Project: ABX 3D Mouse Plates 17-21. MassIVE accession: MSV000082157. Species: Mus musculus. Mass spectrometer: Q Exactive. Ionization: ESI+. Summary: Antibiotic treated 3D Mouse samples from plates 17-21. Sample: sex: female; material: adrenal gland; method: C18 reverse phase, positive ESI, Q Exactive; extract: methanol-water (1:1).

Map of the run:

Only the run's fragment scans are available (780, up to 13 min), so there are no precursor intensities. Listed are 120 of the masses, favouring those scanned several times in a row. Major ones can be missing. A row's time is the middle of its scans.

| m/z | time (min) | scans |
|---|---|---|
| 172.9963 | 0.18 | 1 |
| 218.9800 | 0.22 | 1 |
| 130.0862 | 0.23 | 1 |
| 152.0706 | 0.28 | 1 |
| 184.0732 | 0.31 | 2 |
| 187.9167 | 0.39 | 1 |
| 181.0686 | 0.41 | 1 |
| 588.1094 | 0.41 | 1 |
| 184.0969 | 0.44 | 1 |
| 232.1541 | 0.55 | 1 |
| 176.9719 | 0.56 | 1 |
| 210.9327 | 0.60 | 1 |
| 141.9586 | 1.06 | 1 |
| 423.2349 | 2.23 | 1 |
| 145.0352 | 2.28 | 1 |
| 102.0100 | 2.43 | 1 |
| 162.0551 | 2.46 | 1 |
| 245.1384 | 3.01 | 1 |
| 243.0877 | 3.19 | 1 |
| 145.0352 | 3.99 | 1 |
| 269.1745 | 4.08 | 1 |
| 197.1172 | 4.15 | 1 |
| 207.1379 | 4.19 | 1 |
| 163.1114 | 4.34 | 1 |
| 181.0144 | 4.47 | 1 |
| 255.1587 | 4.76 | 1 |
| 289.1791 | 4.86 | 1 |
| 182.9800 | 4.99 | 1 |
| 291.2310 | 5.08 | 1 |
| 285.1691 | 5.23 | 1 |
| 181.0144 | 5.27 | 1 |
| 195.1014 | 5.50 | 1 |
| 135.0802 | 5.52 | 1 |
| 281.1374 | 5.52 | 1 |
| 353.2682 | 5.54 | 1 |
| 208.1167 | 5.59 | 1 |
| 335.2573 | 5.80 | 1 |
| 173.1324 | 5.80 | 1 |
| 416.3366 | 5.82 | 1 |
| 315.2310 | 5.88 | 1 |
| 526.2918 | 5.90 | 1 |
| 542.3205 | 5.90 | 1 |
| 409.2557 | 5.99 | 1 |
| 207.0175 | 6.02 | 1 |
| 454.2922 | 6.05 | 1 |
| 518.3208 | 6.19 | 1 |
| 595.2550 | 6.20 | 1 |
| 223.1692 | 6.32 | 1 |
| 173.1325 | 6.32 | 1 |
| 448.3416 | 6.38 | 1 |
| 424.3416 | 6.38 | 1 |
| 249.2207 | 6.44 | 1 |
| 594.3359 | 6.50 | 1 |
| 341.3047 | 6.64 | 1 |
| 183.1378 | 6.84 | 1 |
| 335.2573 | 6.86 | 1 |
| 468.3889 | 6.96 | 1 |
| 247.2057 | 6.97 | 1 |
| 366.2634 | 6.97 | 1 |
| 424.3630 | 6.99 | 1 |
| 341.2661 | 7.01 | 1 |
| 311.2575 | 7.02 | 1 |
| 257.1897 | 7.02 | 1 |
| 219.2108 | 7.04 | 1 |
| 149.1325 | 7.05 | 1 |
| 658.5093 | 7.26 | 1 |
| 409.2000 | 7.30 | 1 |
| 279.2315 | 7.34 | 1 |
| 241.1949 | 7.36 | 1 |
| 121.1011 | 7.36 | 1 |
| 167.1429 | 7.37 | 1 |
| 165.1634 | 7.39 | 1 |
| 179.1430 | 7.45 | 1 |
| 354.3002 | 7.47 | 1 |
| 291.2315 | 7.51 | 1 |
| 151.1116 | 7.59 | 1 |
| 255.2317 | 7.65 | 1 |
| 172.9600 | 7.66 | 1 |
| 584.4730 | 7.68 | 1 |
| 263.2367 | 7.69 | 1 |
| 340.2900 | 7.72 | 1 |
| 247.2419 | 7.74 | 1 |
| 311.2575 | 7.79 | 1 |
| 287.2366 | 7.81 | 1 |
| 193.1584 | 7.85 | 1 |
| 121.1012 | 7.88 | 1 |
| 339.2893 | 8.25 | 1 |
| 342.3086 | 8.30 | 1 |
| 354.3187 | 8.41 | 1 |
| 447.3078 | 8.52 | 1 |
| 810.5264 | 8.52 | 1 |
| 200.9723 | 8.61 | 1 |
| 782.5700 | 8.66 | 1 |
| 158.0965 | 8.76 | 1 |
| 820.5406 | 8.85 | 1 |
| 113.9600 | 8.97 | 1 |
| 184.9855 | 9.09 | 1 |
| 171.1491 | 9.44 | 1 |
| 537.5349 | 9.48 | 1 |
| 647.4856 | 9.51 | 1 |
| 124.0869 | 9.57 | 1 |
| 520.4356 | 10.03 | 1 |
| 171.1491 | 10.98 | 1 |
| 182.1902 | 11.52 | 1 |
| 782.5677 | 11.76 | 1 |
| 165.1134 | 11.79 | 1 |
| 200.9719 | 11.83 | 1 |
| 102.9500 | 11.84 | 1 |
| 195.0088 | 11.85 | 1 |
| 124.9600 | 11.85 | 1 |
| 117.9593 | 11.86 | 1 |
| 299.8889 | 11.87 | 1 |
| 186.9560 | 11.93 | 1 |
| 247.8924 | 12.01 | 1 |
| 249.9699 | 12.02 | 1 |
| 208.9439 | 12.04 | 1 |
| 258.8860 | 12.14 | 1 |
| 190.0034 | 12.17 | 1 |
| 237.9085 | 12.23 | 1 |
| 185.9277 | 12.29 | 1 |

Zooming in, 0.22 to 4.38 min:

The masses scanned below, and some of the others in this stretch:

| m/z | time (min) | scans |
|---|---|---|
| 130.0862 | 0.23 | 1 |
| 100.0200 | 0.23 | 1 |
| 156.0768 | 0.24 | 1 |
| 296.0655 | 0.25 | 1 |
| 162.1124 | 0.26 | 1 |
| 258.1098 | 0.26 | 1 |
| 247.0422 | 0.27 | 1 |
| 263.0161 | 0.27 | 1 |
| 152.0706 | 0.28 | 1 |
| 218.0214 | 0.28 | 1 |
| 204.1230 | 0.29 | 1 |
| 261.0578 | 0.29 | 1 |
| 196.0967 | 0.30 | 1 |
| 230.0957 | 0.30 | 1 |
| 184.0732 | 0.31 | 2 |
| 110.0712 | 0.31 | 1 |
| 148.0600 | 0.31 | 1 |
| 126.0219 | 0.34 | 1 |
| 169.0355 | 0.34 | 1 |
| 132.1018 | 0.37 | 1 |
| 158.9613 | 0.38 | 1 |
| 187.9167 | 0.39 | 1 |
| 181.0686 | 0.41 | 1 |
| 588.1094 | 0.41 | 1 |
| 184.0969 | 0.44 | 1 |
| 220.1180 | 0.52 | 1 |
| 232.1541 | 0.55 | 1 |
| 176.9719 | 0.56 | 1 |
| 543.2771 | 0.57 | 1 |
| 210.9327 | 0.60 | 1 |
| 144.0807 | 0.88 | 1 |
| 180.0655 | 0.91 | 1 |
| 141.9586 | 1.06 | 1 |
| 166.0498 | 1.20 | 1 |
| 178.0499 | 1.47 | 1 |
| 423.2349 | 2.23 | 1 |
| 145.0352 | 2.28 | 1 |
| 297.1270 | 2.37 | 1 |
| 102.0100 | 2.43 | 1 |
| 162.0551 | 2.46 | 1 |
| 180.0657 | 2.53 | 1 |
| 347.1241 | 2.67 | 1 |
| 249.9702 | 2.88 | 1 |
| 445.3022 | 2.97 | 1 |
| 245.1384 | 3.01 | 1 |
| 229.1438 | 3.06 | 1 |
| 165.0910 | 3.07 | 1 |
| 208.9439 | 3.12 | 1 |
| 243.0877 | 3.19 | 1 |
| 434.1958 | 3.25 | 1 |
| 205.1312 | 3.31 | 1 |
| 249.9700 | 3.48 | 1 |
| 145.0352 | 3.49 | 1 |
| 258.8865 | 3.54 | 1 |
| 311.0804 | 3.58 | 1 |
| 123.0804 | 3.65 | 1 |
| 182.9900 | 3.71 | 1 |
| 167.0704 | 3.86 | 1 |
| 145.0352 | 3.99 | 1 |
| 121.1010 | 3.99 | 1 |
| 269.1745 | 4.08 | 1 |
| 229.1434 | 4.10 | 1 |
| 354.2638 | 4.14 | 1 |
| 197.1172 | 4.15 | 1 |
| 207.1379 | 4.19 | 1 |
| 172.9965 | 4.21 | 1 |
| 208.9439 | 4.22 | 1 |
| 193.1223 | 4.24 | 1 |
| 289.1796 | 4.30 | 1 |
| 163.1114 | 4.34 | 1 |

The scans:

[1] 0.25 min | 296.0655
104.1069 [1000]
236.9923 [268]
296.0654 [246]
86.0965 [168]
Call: [M+K]+ of C8H20NO6P, probably Glycero-3-phosphocholine, C[N+](C)(C)CCOP(=O)([O-])OCC(O)CO. (p = 0.87). Likely class: Glycerophospholipids.
Ranked candidates for C8H20NO6P [M+K]+: 87% Glycero-3-phosphocholine, C[N+](C)(C)CCOP(=O)([O-])OCC(O)CO; 13% other
Peak formulas, by exact mass: 296.0654 = precursor; 236.9923 = C5H11KO6P+ (loss of C3H9N); 104.1069 = C5H14NO+ choline; 86.0965 = C5H12N+

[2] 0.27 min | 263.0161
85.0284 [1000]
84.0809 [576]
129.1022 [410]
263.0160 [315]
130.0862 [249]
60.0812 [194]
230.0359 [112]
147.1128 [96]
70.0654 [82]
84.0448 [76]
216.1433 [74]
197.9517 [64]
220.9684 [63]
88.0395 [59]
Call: Low-mass fragments fit 88.0395 C3H6NO2+, 85.0284 C4H5O2+, 84.0448 C4H6NO+, 60.0812 C3H10N+.

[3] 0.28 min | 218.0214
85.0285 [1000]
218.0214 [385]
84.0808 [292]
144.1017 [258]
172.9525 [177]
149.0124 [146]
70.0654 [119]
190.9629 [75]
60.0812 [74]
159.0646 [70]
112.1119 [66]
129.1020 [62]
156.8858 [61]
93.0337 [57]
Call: Low-mass fragments fit 93.0337 C6H5O+, 85.0285 C4H5O2+, 70.0654 C4H8N+.

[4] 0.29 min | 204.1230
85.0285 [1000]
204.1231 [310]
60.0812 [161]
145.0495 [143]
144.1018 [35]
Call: Composition C9H18NO4+; not identified further. (p = 1.00). Likely class: Carboxylic acids and derivatives.
Peak formulas, by exact mass: 204.1231 = precursor; 145.0495 = C6H9O4+ (loss of C3H9N); 85.0285 = C4H5O2+ (loss of C5H13NO2); 60.0812 = C3H10N+ (loss of C6H8O4)

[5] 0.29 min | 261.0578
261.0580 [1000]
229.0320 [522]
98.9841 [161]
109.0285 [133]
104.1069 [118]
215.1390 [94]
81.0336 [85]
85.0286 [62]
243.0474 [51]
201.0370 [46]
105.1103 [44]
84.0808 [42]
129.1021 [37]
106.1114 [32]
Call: Likely formula C8H14O8 ([M+Na]+, ion C8H14NaO8+). (p = 0.89).
Ranked candidates for C8H14O8 [M+Na]+: 21% mucic acid dimethyl ester, COC(=O)C(O)C(O)C(O)C(O)C(=O)OC; 79% other
Peak formulas, by exact mass: 261.0580 = precursor; 243.0474 = C8H12NaO7+ (loss of H2O); 229.0320 = C7H10NaO7+ (loss of CH4O); 201.0370 = C6H10NaO6+ (loss of C2H4O2); 109.0285 = C6H5O2+; 85.0286 = C4H5O2+ (loss of C4H9NaO6); 81.0336 = C5H5O+

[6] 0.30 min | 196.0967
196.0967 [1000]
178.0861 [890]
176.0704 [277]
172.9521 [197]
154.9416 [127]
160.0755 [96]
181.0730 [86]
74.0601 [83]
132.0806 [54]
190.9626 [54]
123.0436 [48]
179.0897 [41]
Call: [M+H]+ of C10H13NO3; best candidate, uncertain: N-methyl-4,6,7-trihydroxy-1,2,3,4-tetrahydroisoquinoline, CN1Cc2cc(O)c(O)cc2C(O)C1. (p = 0.55).
Ranked candidates for C10H13NO3 [M+H]+: 55% N-methyl-4,6,7-trihydroxy-1,2,3,4-tetrahydroisoquinoline, CN1Cc2cc(O)c(O)cc2C(O)C1; 9% 2-methyl-3,4-dihydro-1H-isoquinoline-4,7,8-triol, CN1Cc2c(ccc(O)c2O)C(O)C1; 3% CN1Cc2cc(O)c(O)cc2CC1O (in silico); 33% other
Peak formulas, by exact mass: 196.0967 = precursor; 178.0861 = C10H12NO2+ (loss of H2O); 160.0755 = C10H10NO+ (loss of 2 H2O); 132.0806 = C9H10N+ (loss of CH2O2 + H2O); 123.0436 = C7H7O2+ (loss of C3H7NO); 74.0601 = C3H8NO+ (loss of C7H6O2)

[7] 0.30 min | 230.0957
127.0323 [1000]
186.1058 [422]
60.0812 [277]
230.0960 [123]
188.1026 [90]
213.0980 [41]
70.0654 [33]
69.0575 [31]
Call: Putatively Ergothioneine (C9H15N3O2S, [M+H]+): C[N+](C)(C)C(Cc1c[nH]c(=S)[nH]1)C(=O)[O-]. Class: Carboxylic acids and derivatives.
Peak formulas, by exact mass: 230.0960 = precursor; 186.1058 = C8H16N3S+ (loss of CO2); 127.0323 = C5H7N2S+ (loss of C4H9NO2); 60.0812 = C3H10N+ protonated trimethylamine

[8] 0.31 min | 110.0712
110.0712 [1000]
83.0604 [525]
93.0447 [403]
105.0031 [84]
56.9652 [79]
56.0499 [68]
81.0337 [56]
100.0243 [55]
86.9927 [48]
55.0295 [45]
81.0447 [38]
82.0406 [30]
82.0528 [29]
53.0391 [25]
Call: Likely formula C5H7N3 ([M+H]+, ion C5H8N3+). (p = 0.95).
Ranked candidates for C5H7N3 [M+H]+: 16% 2-(1H-imidazol-5-yl)ethenamine, NC=Cc1cnc[nH]1; 84% other
Peak formulas, by exact mass: 110.0712 = precursor; 93.0447 = C5H5N2+ (loss of NH3); 83.0604 = C4H7N2+ (loss of HCN); 82.0406 = C3H4N3+ (loss of C2H4); 81.0447 = C4H5N2+ (loss of CH3N); 56.0499 = C3H6N+ (loss of C2H2N2); 55.0295 = C2H3N2+ (loss of C3H5N); 53.0391 = C4H5+ (loss of CH3N3)

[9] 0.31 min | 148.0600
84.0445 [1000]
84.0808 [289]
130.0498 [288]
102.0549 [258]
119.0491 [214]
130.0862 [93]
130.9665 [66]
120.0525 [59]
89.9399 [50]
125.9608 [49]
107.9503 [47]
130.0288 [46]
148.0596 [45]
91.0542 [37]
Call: C5H9NO4, seen as [M+H]+; assigned to glutamic acid, NC(CCC(=O)O)C(=O)O. (p = 0.93). Likely class: Carboxylic acids and derivatives.
Ranked candidates for C5H9NO4 [M+H]+: 93% glutamic acid, NC(CCC(=O)O)C(=O)O; 7% other
Peak formulas, by exact mass: 148.0596 = precursor; 130.0498 = C5H8NO3+ (loss of H2O); 102.0549 = C4H8NO2+ (loss of CH2O2); 84.0445 = C4H6NO+ (loss of CH2O2 + H2O)

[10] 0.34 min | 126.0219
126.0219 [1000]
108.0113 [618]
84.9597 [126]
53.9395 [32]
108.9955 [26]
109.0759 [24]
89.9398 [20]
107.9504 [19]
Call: C2H7NO3S, seen as [M+H]+; assigned to Taurine, NCCS(=O)(=O)O. (p = 0.94). Likely class: Organic sulfonic acids and derivatives.
Ranked candidates for C2H7NO3S [M+H]+: 94% Taurine, NCCS(=O)(=O)O; 6% other
Peak formulas, by exact mass: 126.0219 = precursor; 108.9955 = C2H5O3S+ (loss of NH3); 108.0113 = C2H6NO2S+ (loss of H2O)

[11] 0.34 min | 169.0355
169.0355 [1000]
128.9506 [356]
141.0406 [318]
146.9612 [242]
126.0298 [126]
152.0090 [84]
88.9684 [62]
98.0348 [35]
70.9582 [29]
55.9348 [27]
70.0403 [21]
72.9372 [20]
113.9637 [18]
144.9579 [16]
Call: [M+H]+ of C5H4N4O3, probably Uric acid, O=c1[nH]c(=O)c2[nH]c(O)nc2[nH]1.

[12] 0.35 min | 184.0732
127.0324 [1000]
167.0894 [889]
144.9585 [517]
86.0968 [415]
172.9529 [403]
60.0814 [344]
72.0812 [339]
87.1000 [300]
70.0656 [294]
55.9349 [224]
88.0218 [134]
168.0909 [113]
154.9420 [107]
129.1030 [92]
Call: Composition C5H15NO4P+; not identified further. A better scan would help confirm this. Much of the strong signal is not assigned to this ion.

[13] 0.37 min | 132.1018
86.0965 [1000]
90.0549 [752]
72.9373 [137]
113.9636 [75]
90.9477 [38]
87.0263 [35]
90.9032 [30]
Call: Likely formula C6H13NO2 ([M+H]+, ion C6H14NO2+). (p = 0.92). Likely class: Carboxylic acids and derivatives. A better scan would help confirm this.
Ranked candidates for C6H13NO2 [M+H]+: 23% 2-(propan-2-ylamino)propanoic acid, CC(C)NC(C)C(=O)O; 7% Leucine, CC(C)CC(N)C(=O)O; 70% other
Peak formulas, by exact mass: 90.0549 = C3H8NO2+ (loss of C3H6); 86.0965 = C5H12N+ (loss of CH2O2)

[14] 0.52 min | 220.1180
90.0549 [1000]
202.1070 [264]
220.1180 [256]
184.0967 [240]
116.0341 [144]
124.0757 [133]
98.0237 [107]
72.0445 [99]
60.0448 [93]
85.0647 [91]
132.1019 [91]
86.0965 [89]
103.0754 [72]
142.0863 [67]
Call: Neutral formula C9H17NO5 ([M+H]+); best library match pantothenic acid, SMILES CC(C)(CO)C(O)C(=O)NCCC(=O)O. A positional isomer or stereoisomer could give the same spectrum. (Organic oxygen compounds / Organooxygen compounds).
Peak formulas, by exact mass: 220.1180 = precursor; 202.1070 = C9H16NO4+ (loss of H2O); 184.0967 = C9H14NO3+ (loss of 2 H2O); 142.0863 = C7H12NO2+ (loss of C2H6O3); 124.0757 = C7H10NO+; 116.0341 = C4H6NO3+ (loss of C5H12O2); 103.0754 = C5H11O2+ (loss of C4H7NO3); 98.0237 = C4H4NO2+; 90.0549 = C3H8NO2+ (loss of C6H10O3); 86.0965 = C5H12N+ (loss of C4H6O5); 85.0647 = C5H9O+ (loss of C4H9NO4); 72.0445 = C3H6NO+ (loss of C6H12O4)

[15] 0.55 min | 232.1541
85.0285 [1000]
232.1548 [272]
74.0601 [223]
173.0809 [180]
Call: Composition C11H22NO4+; not identified further. (p = 1.00).
Peak formulas, by exact mass: 232.1548 = precursor; 173.0809 = C8H13O4+ (loss of C3H9N); 85.0285 = C4H5O2+ (loss of C7H17NO2); 74.0601 = C3H8NO+ (loss of C8H14O3)

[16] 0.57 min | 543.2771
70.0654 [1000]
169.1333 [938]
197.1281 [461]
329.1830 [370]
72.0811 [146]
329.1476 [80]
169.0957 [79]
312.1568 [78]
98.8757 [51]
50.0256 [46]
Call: Likely formula C23H38N6O9 ([M+H]+, ion C23H39N6O9+). (p = 0.99). Likely class: Polypeptides.
Ranked candidates for C23H38N6O9 [M+H]+: 20% CC(C)C(N)C(=O)NC(CC(=O)O)C(=O)N1CCCC1C(=O)NC(C(=O)NC(CC(N)=O)C(=O)O)C(C)C (in silico); 80% other
Peak formulas, by exact mass: 197.1281 = C10H17N2O2+; 169.1333 = C9H17N2O+; 72.0811 = C4H10N+; 70.0654 = C4H8N+

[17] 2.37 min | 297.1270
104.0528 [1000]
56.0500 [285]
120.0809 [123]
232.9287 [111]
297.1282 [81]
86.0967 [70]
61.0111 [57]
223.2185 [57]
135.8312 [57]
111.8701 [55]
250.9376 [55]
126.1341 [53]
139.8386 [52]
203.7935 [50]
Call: H-Met-Phe-OH, CSCCC(N)C(=O)NC(Cc1ccccc1)C(=O)O or a close isomer (C14H20N2O3S, [M+H]+). (p = 0.95). Likely class: Carboxylic acids and derivatives.
Peak formulas, by exact mass: 297.1282 = precursor; 120.0809 = C8H10N+ (loss of C6H11NO3S); 104.0528 = C4H10NS+ (loss of C10H11NO3); 86.0967 = C5H12N+; 61.0111 = C2H5S+; 56.0500 = C3H6N+

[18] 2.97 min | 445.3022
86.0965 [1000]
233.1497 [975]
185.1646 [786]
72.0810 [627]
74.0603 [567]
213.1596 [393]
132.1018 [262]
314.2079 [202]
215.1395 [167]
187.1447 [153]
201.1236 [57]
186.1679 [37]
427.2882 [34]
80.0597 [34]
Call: Likely formula C21H40N4O6 ([M+H]+, ion C21H41N4O6+). (p = 0.99).
Peak formulas, by exact mass: 314.2079 = C15H28N3O4+ (loss of C6H13NO2); 233.1497 = C10H21N2O4+; 215.1395 = C10H19N2O3+; 213.1596 = C11H21N2O2+; 201.1236 = C9H17N2O3+; 187.1447 = C9H19N2O2+; 185.1646 = C10H21N2O+; 132.1018 = C6H14NO2+; 86.0965 = C5H12N+; 74.0603 = C3H8NO+; 72.0810 = C4H10N+

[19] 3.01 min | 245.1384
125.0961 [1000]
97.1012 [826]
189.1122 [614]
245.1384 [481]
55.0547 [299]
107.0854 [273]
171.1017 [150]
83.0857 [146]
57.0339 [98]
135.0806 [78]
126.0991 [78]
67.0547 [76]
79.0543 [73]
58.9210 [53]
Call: Level 3: related to the [M+H]+ ion of Diethyl 2-methyl-3-oxosuccinate, CCOC(=O)C(=O)C(C)C(=O)OCC, with +C3H6 (+42.0470 Da). Likely C12H20O5, observed as [M+H]+. The scaffold is a hypothesis.
Peak formulas, by exact mass: 245.1384 = precursor; 189.1122 = C9H17O4+ (loss of C3H4O); 171.1017 = C9H15O3+ (loss of C3H6O2); 135.0806 = C9H11O+; 125.0961 = C8H13O+ (loss of C4H8O4); 107.0854 = C8H11+ (loss of C4H10O5); 97.1012 = C7H13+ (loss of C5H8O5); 83.0857 = C6H11+ (loss of C6H10O5); 79.0543 = C6H7+ (loss of C6H14O5); 67.0547 = C5H7+ (loss of C7H14O5); 57.0339 = C3H5O+ (loss of C9H16O4); 55.0547 = C4H7+ (loss of C8H14O5)

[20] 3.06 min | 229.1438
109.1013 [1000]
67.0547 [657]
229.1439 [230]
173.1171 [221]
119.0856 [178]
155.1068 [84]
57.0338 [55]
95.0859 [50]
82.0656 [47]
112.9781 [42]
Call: Likely formula C12H20O4 ([M+H]+, ion C12H21O4+). (p = 0.98).
Peak formulas, by exact mass: 229.1439 = precursor; 173.1171 = C9H17O3+ (loss of C3H4O); 155.1068 = C9H15O2+ (loss of C3H6O2); 119.0856 = C9H11+; 109.1013 = C8H13+ (loss of C4H8O4); 95.0859 = C7H11+ (loss of C5H10O4); 67.0547 = C5H7+ (loss of C7H14O4); 57.0338 = C3H5O+ (loss of C9H16O3)

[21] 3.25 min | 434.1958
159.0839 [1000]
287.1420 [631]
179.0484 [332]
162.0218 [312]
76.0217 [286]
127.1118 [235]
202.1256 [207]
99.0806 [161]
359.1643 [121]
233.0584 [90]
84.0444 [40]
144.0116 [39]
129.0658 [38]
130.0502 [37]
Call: Likely formula C18H31N3O7S ([M+H]+, ion C18H32N3O7S+). (p = 0.99). Likely class: Carboxylic acids and derivatives.
Ranked candidates for C18H31N3O7S [M+H]+: 21% CCCCCC(=O)CCSCC(NC(=O)CCC(N)C(=O)O)C(=O)NCC(=O)O (in silico); 79% other
Peak formulas, by exact mass: 359.1643 = C16H27N2O5S+ (loss of C2H5NO2); 287.1420 = C13H23N2O3S+ (loss of C5H9NO4); 233.0584 = C8H13N2O4S+; 202.1256 = C10H20NOS+; 162.0218 = C5H8NO3S+; 159.0839 = C8H15OS+; 127.1118 = C8H15O+; 99.0806 = C6H11O+; 84.0444 = C4H6NO+; 76.0217 = C2H6NS+

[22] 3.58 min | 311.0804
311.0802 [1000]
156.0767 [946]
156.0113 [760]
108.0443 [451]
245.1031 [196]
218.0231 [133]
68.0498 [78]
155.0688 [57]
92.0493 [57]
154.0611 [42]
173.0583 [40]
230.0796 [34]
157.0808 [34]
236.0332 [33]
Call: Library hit: Sulfadimethoxine; C12H14N4O4S; [M+H]+; COc1cc(NS(=O)(=O)c2ccc(N)cc2)nc(OC)n1. Ambiguous: Sulfadoxine (COc1ncnc(NS(=O)(=O)c2ccc(N)cc2)c1OC) fits too. Belongs to Benzenoids > Benzene and substituted derivatives.
Peak formulas, by exact mass: 311.0802 = precursor; 245.1031 = C12H13N4O2+ (loss of H2O2S); 218.0231 = C6H8N3O4S+ (loss of C6H7N); 156.0767 = C6H10N3O2+ (loss of C6H5NO2S); 156.0113 = C6H6NO2S+ (loss of C6H9N3O2); 154.0611 = C6H8N3O2+ (loss of C6H7NO2S); 108.0443 = C6H6NO+; 92.0493 = C6H6N+

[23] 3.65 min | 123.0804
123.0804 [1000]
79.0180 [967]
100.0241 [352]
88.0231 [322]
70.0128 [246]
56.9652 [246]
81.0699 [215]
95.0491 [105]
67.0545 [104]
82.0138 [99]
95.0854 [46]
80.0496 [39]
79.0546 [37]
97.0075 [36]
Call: Likely formula C8H10O ([M+H]+, ion C8H11O+). (p = 0.96).
Peak formulas, by exact mass: 123.0804 = precursor; 95.0854 = C7H11+ (loss of CO); 95.0491 = C6H7O+ (loss of C2H4); 81.0699 = C6H9+ (loss of C2H2O); 79.0180 = C5H3O+ (loss of C3H8); 67.0545 = C5H7+ (loss of C3H4O)

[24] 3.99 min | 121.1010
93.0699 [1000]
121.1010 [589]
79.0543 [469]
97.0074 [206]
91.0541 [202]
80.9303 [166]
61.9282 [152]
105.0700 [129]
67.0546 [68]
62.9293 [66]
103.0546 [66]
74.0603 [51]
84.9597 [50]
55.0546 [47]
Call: Composition C9H13+; not identified further. (p = 1.00).
Peak formulas, by exact mass: 121.1010 = precursor; 105.0700 = C8H9+ (loss of CH4); 93.0699 = C7H9+ (loss of C2H4); 91.0541 = C7H7+ (loss of C2H6); 79.0543 = C6H7+ (loss of C3H6); 67.0546 = C5H7+ (loss of C4H6); 55.0546 = C4H7+ (loss of C5H6)

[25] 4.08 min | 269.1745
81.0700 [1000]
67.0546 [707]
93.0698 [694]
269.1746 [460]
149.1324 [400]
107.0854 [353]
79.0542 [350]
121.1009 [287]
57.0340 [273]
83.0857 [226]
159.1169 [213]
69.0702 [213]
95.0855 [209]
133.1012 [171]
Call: Composition C15H25O4+; not identified further. (p = 1.00).
Peak formulas, by exact mass: 269.1746 = precursor; 159.1169 = C12H15+; 149.1324 = C11H17+ (loss of C4H8O4); 133.1012 = C10H13+ (loss of C5H12O4); 121.1009 = C9H13+ (loss of C6H12O4); 107.0854 = C8H11+ (loss of C7H14O4); 95.0855 = C7H11+ (loss of C8H14O4); 93.0698 = C7H9+ (loss of C8H16O4); 83.0857 = C6H11+ (loss of C9H14O4); 81.0700 = C6H9+ (loss of C9H16O4); 79.0542 = C6H7+ (loss of C9H18O4); 69.0702 = C5H9+; 67.0546 = C5H7+; 57.0340 = C3H5O+

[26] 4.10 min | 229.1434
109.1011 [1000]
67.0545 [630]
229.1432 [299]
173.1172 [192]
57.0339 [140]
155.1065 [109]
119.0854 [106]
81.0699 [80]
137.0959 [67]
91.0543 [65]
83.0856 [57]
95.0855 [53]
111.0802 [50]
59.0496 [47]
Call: Likely formula C12H20O4 ([M+H]+, ion C12H21O4+). (p = 0.96).
Peak formulas, by exact mass: 229.1432 = precursor; 173.1172 = C9H17O3+ (loss of C3H4O); 155.1065 = C9H15O2+ (loss of C3H6O2); 137.0959 = C9H13O+ (loss of C3H8O3); 119.0854 = C9H11+; 111.0802 = C7H11O+ (loss of C5H10O3); 109.1011 = C8H13+ (loss of C4H8O4); 95.0855 = C7H11+ (loss of C5H10O4); 91.0543 = C7H7+; 83.0856 = C6H11+ (loss of C6H10O4); 81.0699 = C6H9+ (loss of C6H12O4); 67.0545 = C5H7+ (loss of C7H14O4); 59.0496 = C3H7O+ (loss of C9H14O3); 57.0339 = C3H5O+ (loss of C9H16O3)

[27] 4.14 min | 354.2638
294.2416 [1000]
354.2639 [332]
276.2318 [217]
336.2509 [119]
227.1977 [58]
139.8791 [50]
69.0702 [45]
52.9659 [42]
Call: Best ion formula, uncertain: C20H36NO4+. (p = 0.79).
Peak formulas, by exact mass: 354.2639 = precursor; 294.2416 = C18H32NO2+ (loss of C2H4O2); 276.2318 = C18H30NO+ (loss of C2H6O3); 69.0702 = C5H9+

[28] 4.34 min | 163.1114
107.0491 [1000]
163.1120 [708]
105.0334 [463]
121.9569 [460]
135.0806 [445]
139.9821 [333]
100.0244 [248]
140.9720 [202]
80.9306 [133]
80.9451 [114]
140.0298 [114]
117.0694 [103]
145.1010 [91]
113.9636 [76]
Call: Composition C11H15O+; not identified further. (p = 0.99).
Peak formulas, by exact mass: 163.1120 = precursor; 145.1010 = C11H13+ (loss of H2O); 135.0806 = C9H11O+ (loss of C2H4); 117.0694 = C9H9+ (loss of C2H6O); 107.0491 = C7H7O+ (loss of C4H8); 105.0334 = C7H5O+ (loss of C4H10)

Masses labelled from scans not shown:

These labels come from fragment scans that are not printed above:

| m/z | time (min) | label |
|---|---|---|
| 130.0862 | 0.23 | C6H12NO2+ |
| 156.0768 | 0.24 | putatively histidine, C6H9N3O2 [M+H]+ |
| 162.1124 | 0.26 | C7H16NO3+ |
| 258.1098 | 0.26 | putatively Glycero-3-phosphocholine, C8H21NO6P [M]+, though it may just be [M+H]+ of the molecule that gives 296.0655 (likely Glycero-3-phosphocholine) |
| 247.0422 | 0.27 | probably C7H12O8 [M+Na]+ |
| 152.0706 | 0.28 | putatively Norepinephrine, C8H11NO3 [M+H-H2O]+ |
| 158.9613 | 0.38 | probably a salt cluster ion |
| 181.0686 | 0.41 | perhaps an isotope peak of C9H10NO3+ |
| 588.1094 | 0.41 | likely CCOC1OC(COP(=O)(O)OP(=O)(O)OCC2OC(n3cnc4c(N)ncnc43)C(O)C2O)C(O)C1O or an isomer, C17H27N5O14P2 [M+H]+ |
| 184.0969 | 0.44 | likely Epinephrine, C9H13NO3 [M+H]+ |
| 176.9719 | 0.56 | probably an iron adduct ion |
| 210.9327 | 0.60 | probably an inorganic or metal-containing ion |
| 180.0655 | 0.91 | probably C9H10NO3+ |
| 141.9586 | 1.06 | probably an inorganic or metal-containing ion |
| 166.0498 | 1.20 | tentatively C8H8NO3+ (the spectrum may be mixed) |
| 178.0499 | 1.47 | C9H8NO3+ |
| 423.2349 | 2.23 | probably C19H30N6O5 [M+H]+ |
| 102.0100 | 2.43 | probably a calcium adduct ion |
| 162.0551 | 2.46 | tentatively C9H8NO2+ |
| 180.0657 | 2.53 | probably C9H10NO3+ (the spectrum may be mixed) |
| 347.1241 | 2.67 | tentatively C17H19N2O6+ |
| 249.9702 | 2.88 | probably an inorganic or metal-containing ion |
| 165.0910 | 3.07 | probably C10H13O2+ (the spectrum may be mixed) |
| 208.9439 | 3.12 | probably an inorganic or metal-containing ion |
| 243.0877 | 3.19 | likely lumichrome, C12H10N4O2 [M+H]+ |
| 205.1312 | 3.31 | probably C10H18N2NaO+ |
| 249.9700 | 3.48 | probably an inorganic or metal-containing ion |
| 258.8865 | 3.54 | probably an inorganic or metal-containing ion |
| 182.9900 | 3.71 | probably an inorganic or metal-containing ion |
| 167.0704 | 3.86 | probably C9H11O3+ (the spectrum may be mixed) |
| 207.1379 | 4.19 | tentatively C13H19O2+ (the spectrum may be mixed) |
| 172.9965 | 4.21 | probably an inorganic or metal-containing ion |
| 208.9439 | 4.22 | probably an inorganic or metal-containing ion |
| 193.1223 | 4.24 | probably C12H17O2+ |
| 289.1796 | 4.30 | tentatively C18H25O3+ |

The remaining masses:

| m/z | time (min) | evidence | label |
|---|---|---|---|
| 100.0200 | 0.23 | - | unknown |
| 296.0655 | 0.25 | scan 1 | likely Glycero-3-phosphocholine, C8H20NO6P [M+K]+ |
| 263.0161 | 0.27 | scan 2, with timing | probably [M+K]+ of the molecule that gives 247.0422 (C7H12O8) |
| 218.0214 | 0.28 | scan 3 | unknown |
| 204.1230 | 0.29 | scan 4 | C9H18NO4+ |
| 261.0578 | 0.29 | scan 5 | probably C8H14O8 [M+Na]+ |
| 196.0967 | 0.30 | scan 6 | tentatively N-methyl-4,6,7-trihydroxy-1,2,3,4-tetrahydroisoquinoline, C10H13NO3 [M+H]+ |
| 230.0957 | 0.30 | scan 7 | putatively Ergothioneine, C9H15N3O2S [M+H]+ |
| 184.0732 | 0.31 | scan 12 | probably C5H15NO4P+ (the spectrum may be mixed) |
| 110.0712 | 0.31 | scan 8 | probably C5H7N3 [M+H]+ |
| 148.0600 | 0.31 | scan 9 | glutamic acid, C5H9NO4 [M+H]+ |
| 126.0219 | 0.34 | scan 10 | Taurine, C2H7NO3S [M+H]+ |
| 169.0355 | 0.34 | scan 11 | likely Uric acid, C5H4N4O3 [M+H]+ |
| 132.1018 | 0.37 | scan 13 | probably C6H13NO2 [M+H]+ |
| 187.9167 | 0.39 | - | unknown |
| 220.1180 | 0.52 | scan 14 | putatively pantothenic acid, C9H17NO5 [M+H]+ |
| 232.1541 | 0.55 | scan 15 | C11H22NO4+ |
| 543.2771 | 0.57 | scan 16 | probably C23H38N6O9 [M+H]+ |
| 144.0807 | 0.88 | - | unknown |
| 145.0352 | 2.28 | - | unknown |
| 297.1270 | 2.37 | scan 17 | H-Met-Phe-OH or an isomer, C14H20N2O3S [M+H]+ |
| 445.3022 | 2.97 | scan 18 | probably C21H40N4O6 [M+H]+ |
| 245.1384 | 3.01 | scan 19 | probably C12H20O5 [M+H]+ |
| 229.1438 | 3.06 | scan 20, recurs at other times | probably C12H20O4 [M+H]+ (perhaps background, or a peak's tail) |
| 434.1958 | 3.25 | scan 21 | probably C18H31N3O7S [M+H]+ |
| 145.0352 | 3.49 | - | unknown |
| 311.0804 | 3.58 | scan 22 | putatively Sulfadimethoxine or an isomer, C12H14N4O4S [M+H]+, often an added standard |
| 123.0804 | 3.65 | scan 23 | probably C8H10O [M+H]+ |
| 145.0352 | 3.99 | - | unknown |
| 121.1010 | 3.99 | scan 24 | C9H13+ |
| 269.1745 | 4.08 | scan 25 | C15H25O4+ |
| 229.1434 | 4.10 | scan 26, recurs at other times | probably C12H20O4 [M+H]+ (perhaps background, or a peak's tail) |
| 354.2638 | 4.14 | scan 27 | tentatively C20H36NO4+ |
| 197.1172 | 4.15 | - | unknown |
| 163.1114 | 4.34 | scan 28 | C11H15O+ |

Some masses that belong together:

- At 0.27 min, 2 masses probably come from one molecule, C7H12O8: 247.0422 [M+Na]+ and 263.0161 [M+K]+.